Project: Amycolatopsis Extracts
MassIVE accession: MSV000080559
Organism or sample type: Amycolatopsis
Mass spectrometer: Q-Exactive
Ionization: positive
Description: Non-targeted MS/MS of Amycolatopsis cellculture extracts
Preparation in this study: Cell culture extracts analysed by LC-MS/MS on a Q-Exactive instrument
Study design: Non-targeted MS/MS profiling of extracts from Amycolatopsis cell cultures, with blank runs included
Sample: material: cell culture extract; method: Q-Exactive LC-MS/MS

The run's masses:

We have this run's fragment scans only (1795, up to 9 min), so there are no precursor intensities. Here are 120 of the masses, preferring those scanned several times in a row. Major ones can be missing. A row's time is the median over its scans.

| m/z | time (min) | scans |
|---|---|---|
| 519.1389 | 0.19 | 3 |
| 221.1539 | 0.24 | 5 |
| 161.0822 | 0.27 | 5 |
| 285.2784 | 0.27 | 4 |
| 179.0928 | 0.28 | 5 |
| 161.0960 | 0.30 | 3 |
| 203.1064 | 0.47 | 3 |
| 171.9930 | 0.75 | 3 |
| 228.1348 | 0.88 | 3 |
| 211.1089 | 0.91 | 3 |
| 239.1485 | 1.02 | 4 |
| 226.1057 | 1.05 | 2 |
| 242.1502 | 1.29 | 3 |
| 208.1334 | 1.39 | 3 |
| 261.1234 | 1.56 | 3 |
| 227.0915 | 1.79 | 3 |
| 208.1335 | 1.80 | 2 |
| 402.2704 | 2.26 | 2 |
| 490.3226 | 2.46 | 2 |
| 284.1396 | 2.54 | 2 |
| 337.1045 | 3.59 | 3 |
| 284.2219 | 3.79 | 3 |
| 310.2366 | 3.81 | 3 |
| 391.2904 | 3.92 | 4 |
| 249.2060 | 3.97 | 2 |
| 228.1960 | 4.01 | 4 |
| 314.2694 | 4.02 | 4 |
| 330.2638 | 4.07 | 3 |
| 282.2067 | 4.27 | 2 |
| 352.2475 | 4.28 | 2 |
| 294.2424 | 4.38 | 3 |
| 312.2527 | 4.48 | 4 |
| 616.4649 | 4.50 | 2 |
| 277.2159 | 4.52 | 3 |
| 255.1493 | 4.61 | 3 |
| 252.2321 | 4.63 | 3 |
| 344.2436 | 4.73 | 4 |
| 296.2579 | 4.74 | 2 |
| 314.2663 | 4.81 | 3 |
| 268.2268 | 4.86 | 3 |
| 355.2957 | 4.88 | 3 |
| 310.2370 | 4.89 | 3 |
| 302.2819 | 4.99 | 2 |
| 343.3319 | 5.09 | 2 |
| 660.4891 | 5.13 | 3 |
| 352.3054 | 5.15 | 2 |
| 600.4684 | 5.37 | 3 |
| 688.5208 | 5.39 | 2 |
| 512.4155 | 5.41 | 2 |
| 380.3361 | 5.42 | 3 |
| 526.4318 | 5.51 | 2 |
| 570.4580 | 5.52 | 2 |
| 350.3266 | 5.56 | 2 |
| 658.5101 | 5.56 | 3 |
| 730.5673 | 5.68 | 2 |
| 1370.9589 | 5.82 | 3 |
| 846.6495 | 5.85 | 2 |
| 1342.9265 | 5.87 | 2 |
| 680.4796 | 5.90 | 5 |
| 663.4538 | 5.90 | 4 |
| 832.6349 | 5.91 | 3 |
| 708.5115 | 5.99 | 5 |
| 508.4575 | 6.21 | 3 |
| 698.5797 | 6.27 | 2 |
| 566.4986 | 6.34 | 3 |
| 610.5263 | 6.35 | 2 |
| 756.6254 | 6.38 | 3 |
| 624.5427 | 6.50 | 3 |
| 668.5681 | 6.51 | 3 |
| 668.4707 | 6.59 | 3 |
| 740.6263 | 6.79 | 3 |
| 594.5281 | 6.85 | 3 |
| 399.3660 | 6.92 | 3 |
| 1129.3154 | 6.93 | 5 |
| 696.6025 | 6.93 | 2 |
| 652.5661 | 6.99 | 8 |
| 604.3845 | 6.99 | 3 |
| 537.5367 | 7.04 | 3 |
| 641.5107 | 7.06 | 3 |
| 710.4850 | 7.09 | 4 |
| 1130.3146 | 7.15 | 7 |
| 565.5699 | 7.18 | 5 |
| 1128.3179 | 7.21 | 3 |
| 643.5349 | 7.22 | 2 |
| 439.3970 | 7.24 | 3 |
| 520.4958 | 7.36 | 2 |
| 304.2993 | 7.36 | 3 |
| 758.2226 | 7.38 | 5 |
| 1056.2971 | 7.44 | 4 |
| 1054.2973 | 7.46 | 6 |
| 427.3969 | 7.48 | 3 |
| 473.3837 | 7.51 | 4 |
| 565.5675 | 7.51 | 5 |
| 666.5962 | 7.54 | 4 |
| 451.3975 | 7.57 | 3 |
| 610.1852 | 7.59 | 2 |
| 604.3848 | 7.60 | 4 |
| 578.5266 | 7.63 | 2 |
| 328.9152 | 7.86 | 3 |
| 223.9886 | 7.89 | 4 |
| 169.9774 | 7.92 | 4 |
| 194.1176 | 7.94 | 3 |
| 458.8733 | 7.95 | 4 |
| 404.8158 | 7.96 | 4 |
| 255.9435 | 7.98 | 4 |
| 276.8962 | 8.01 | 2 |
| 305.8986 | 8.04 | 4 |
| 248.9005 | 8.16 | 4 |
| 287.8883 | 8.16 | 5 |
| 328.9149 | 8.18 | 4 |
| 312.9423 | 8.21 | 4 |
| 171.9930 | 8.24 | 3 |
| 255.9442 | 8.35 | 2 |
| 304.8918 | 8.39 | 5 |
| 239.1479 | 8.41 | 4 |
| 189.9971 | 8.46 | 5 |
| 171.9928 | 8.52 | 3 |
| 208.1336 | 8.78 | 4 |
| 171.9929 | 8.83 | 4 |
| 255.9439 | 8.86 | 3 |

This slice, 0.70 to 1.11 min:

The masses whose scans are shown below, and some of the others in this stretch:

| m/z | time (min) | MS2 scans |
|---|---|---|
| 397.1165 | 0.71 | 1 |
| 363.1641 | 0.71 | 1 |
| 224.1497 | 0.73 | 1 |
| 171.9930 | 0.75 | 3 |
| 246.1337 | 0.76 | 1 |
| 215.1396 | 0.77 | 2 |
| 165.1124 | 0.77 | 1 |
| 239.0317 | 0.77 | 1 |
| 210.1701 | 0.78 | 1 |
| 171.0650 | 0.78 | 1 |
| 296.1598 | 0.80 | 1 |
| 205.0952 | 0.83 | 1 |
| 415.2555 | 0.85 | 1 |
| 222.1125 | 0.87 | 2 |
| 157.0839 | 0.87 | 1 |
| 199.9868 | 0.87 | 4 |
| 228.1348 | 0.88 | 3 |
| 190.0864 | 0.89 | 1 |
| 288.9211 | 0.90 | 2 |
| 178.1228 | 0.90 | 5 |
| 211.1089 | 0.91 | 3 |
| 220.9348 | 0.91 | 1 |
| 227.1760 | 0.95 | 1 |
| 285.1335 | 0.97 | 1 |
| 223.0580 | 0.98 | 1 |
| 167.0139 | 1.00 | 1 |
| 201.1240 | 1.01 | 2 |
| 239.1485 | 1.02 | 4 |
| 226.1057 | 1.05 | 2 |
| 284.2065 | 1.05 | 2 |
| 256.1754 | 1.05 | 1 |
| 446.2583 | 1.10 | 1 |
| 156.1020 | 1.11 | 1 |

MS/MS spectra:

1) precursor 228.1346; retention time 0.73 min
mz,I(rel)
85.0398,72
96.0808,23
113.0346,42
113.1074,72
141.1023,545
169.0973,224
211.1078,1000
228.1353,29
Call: C10H18N3O3+; most likely C10H17N3O3 as [M+H]+. No structure assigned. (p = 0.90). Likely class: Carboxylic acids and derivatives.
Peak assignments: 85.0398 = C3H5N2O+; 113.0346 = C4H5N2O2+; 113.1074 = C6H13N2+; 141.1023 = C7H13N2O+; 169.0973 = C8H13N2O2+; 211.1078 = C10H15N2O3+; 228.1353 = precursor
Ranked candidates for C10H17N3O3 [M+H]+: Cordycedipeptide A, CCC(C)C1NC(=O)C(CC(N)=O)NC1=O (39%); CC(C)CC1NC(=O)C(CC(N)=O)NC1=O (20%); none of these (41%)

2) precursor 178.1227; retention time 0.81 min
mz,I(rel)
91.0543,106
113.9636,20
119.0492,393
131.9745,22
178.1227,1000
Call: Ion formula C11H16NO+; adduct and structure open. (p = 1.00).
Peak assignments: 91.0543 = C7H7+; 119.0492 = C8H7O+; 178.1227 = precursor
Ranked candidates for C11H16NO [M]+: trimethyl(phenacyl)azanium, C[N+](C)(C)CC(=O)c1ccccc1 (14%); (2-formylphenyl)methyl-trimethylazanium, C[N+](C)(C)Cc1ccccc1C=O (9%); trimethyl-(4-methylbenzoyl)azanium, Cc1ccc(C(=O)[N+](C)(C)C)cc1 (7%); [(E)-2-(4-hydroxyphenyl)ethenyl]-trimethylazanium, C[N+](C)(C)C=Cc1ccc(O)cc1 (6%); none of these (64%)

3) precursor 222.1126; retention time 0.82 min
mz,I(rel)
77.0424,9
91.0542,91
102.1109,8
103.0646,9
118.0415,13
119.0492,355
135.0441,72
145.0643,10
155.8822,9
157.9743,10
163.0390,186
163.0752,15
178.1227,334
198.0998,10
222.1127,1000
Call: Ion formula C12H16NO3+; adduct and structure open. (p = 1.00).
Peak assignments: 91.0542 = C7H7+; 119.0492 = C8H7O+; 135.0441 = C8H7O2+; 163.0390 = C9H7O3+; 163.0752 = C10H11O2+; 178.1227 = C11H16NO+; 222.1127 = precursor

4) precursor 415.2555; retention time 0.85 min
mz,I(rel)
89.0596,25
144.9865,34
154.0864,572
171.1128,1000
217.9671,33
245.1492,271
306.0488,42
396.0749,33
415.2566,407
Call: C19H35N4O6+; most likely C19H34N4O6 as [M+H]+. No structure assigned. (p = 0.75).
Peak assignments: 154.0864 = C8H12NO2+; 171.1128 = C8H15N2O2+; 245.1492 = C11H21N2O4+; 415.2566 = precursor

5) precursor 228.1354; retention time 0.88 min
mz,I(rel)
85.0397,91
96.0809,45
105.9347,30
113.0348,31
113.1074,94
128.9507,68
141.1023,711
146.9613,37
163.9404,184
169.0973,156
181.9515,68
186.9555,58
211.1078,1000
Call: C10H18N3O3+; most likely C10H17N3O3 as [M+H]+. No structure assigned. (p = 0.88). Likely class: Carboxylic acids and derivatives.
Peak assignments: 85.0397 = C3H5N2O+; 96.0809 = C6H10N+; 113.1074 = C6H13N2+; 141.1023 = C7H13N2O+; 169.0973 = C8H13N2O2+; 211.1078 = C10H15N2O3+
Ranked candidates for C10H17N3O3 [M+H]+: Cordycedipeptide A, CCC(C)C1NC(=O)C(CC(N)=O)NC1=O (39%); CC(C)CC1NC(=O)C(CC(N)=O)NC1=O (20%); none of these (41%)

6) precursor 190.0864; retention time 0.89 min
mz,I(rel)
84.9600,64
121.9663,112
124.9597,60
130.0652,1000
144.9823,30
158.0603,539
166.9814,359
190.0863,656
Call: C11H12NO2+; most likely C11H11NO2 as [M+H]+. No structure assigned. (p = 0.97).
Peak assignments: 130.0652 = C9H8N+; 158.0603 = C10H8NO+; 190.0863 = precursor
Ranked candidates for C11H11NO2 [M+H]+: Indole-3-propionic acid, O=C(O)CCc1c[nH]c2ccccc12 (46%); none of these (54%)

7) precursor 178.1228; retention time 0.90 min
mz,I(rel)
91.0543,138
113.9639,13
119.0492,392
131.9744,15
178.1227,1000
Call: Ion formula C11H16NO+; adduct and structure open. (p = 1.00).
Peak assignments: 91.0543 = C7H7+; 119.0492 = C8H7O+; 178.1227 = precursor
Ranked candidates for C11H16NO [M]+: trimethyl(phenacyl)azanium, C[N+](C)(C)CC(=O)c1ccccc1 (14%); (2-formylphenyl)methyl-trimethylazanium, C[N+](C)(C)Cc1ccccc1C=O (9%); trimethyl-(4-methylbenzoyl)azanium, Cc1ccc(C(=O)[N+](C)(C)C)cc1 (7%); [(E)-2-(4-hydroxyphenyl)ethenyl]-trimethylazanium, C[N+](C)(C)C=Cc1ccc(O)cc1 (6%); none of these (64%)

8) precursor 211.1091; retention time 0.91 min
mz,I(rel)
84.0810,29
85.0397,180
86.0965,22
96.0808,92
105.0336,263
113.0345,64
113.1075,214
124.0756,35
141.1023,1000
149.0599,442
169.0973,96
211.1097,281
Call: Appears at about the same time as scan 1, and the two masses fit one molecule, C10H17N3O3, as [M+H]+ there and [M+H-NH3]+ here. From this scan alone: Small ions: 169.0973 C8H13N2O2+, 141.1023 C7H13N2O+, 113.1075 C6H13N2+, 113.0345 C4H5N2O2+, 96.0808 C6H10N+, 85.0397 C3H5N2O+.

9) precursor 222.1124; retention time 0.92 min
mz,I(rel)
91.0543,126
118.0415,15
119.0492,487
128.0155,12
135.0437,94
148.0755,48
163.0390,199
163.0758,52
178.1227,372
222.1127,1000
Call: Ion formula C12H16NO3+; adduct and structure open. (p = 1.00).
Peak assignments: 91.0543 = C7H7+; 119.0492 = C8H7O+; 135.0437 = C8H7O2+; 148.0755 = C9H10NO+; 163.0390 = C9H7O3+; 163.0758 = C10H11O2+; 178.1227 = C11H16NO+; 222.1127 = precursor

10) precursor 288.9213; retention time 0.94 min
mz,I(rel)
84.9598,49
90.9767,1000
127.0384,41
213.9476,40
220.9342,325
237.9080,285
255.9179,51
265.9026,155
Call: Likely inorganic or metal-containing ion. (p = 0.80)

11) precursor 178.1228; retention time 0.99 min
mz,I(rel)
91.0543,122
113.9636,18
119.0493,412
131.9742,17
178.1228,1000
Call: Ion formula C11H16NO+; adduct and structure open. (p = 1.00).
Peak assignments: 91.0543 = C7H7+; 119.0493 = C8H7O+; 178.1228 = precursor
Ranked candidates for C11H16NO [M]+: trimethyl(phenacyl)azanium, C[N+](C)(C)CC(=O)c1ccccc1 (14%); (2-formylphenyl)methyl-trimethylazanium, C[N+](C)(C)Cc1ccccc1C=O (9%); trimethyl-(4-methylbenzoyl)azanium, Cc1ccc(C(=O)[N+](C)(C)C)cc1 (7%); [(E)-2-(4-hydroxyphenyl)ethenyl]-trimethylazanium, C[N+](C)(C)C=Cc1ccc(O)cc1 (6%); none of these (64%)

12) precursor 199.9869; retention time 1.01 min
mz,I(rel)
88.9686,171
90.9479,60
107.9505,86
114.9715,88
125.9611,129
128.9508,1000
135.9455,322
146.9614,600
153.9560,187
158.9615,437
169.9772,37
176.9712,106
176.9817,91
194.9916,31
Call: Likely inorganic or metal-containing ion. (p = 0.80)

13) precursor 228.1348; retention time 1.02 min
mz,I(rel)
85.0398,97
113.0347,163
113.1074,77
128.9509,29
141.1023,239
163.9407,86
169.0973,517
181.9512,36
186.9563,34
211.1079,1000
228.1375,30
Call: C10H18N3O3+; most likely C10H17N3O3 as [M+H]+. No structure assigned. (p = 0.88). Likely class: Carboxylic acids and derivatives.
Peak assignments: 85.0398 = C3H5N2O+; 113.0347 = C4H5N2O2+; 113.1074 = C6H13N2+; 141.1023 = C7H13N2O+; 169.0973 = C8H13N2O2+; 211.1079 = C10H15N2O3+
Ranked candidates for C10H17N3O3 [M+H]+: Cordycedipeptide A, CCC(C)C1NC(=O)C(CC(N)=O)NC1=O (39%); CC(C)CC1NC(=O)C(CC(N)=O)NC1=O (20%); none of these (41%)

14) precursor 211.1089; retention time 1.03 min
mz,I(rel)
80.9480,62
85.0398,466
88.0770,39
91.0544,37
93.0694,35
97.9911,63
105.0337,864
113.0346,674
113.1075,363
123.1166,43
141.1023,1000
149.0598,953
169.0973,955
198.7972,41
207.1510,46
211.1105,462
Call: This mass peaks at the same time as that of scan 1, and the two masses fit one molecule, C10H17N3O3, as [M+H]+ there and [M+H-NH3]+ here. The ion is then C10H15N2O3+.
Peak assignments: 85.0398 = C3H5N2O+; 105.0337 = C7H5O+; 113.0346 = C4H5N2O2+; 113.1075 = C6H13N2+; 123.1166 = C9H15+; 141.1023 = C7H13N2O+; 149.0598 = C9H9O2+; 169.0973 = C8H13N2O2+
Ranked candidates for C10H16N2O4 [M+H-H2O]+: CC(C)CC1NC(=O)C(CC(=O)O)NC1=O (29%); none of these (71%)

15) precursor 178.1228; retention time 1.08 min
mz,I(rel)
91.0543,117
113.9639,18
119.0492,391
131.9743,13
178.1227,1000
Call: Ion formula C11H16NO+; adduct and structure open. (p = 1.00).
Peak assignments: 91.0543 = C7H7+; 119.0492 = C8H7O+; 178.1227 = precursor
Ranked candidates for C11H16NO [M]+: trimethyl(phenacyl)azanium, C[N+](C)(C)CC(=O)c1ccccc1 (14%); (2-formylphenyl)methyl-trimethylazanium, C[N+](C)(C)Cc1ccccc1C=O (9%); trimethyl-(4-methylbenzoyl)azanium, Cc1ccc(C(=O)[N+](C)(C)C)cc1 (7%); [(E)-2-(4-hydroxyphenyl)ethenyl]-trimethylazanium, C[N+](C)(C)C=Cc1ccc(O)cc1 (6%); none of these (64%)

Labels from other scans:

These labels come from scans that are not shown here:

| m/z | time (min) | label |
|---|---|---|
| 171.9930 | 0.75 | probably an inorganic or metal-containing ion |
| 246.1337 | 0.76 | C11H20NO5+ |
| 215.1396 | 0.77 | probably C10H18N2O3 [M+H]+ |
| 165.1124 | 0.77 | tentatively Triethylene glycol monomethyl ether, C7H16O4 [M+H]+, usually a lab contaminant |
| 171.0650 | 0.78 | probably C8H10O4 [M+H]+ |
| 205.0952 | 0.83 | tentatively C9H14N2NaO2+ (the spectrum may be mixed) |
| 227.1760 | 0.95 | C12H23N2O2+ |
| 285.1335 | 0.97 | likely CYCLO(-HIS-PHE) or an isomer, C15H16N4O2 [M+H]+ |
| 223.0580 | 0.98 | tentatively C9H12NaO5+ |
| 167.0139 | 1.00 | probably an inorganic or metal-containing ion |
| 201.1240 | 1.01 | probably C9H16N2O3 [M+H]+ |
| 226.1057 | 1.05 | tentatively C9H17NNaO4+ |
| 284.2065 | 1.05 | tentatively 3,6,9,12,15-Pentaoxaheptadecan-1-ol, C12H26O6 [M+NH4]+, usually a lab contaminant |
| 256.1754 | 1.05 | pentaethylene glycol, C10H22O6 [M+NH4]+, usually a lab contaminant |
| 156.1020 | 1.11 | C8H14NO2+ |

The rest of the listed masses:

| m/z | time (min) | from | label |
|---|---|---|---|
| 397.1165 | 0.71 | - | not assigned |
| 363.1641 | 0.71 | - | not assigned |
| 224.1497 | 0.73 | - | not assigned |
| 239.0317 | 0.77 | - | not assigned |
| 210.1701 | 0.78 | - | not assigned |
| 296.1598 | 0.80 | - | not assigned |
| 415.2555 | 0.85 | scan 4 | probably C19H34N4O6 [M+H]+ |
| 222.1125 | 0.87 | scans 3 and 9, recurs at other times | C12H16NO3+ (perhaps background, or a peak's tail) |
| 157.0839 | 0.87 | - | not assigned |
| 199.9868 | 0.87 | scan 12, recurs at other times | probably an inorganic or metal-containing ion (perhaps background, or a peak's tail) |
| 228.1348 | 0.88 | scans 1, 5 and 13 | probably C10H17N3O3 [M+H]+ |
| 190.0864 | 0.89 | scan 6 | probably C11H11NO2 [M+H]+ |
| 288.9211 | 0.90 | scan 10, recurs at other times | probably an inorganic or metal-containing ion (perhaps background, or a peak's tail) |
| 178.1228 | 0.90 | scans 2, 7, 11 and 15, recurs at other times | C11H16NO+ (perhaps background, or a peak's tail) |
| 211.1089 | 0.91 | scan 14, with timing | probably [M+H-NH3]+ of the molecule that gives 228.1348 (C10H17N3O3) |
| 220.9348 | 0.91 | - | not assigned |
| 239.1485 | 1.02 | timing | probably [M+H]+ of the molecule that gives 256.1754 (pentaethylene glycol), usually a lab contaminant |
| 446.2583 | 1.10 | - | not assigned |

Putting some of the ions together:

- At 0.88 min, 2 masses probably come from one molecule, C10H17N3O3: 228.1348 [M+H]+ and 211.1089 [M+H-NH3]+.
- At 1.05 min, 2 masses probably come from one molecule, pentaethylene glycol (C10H22O6), usually a lab contaminant: 256.1754 [M+NH4]+ and 239.1485 [M+H]+.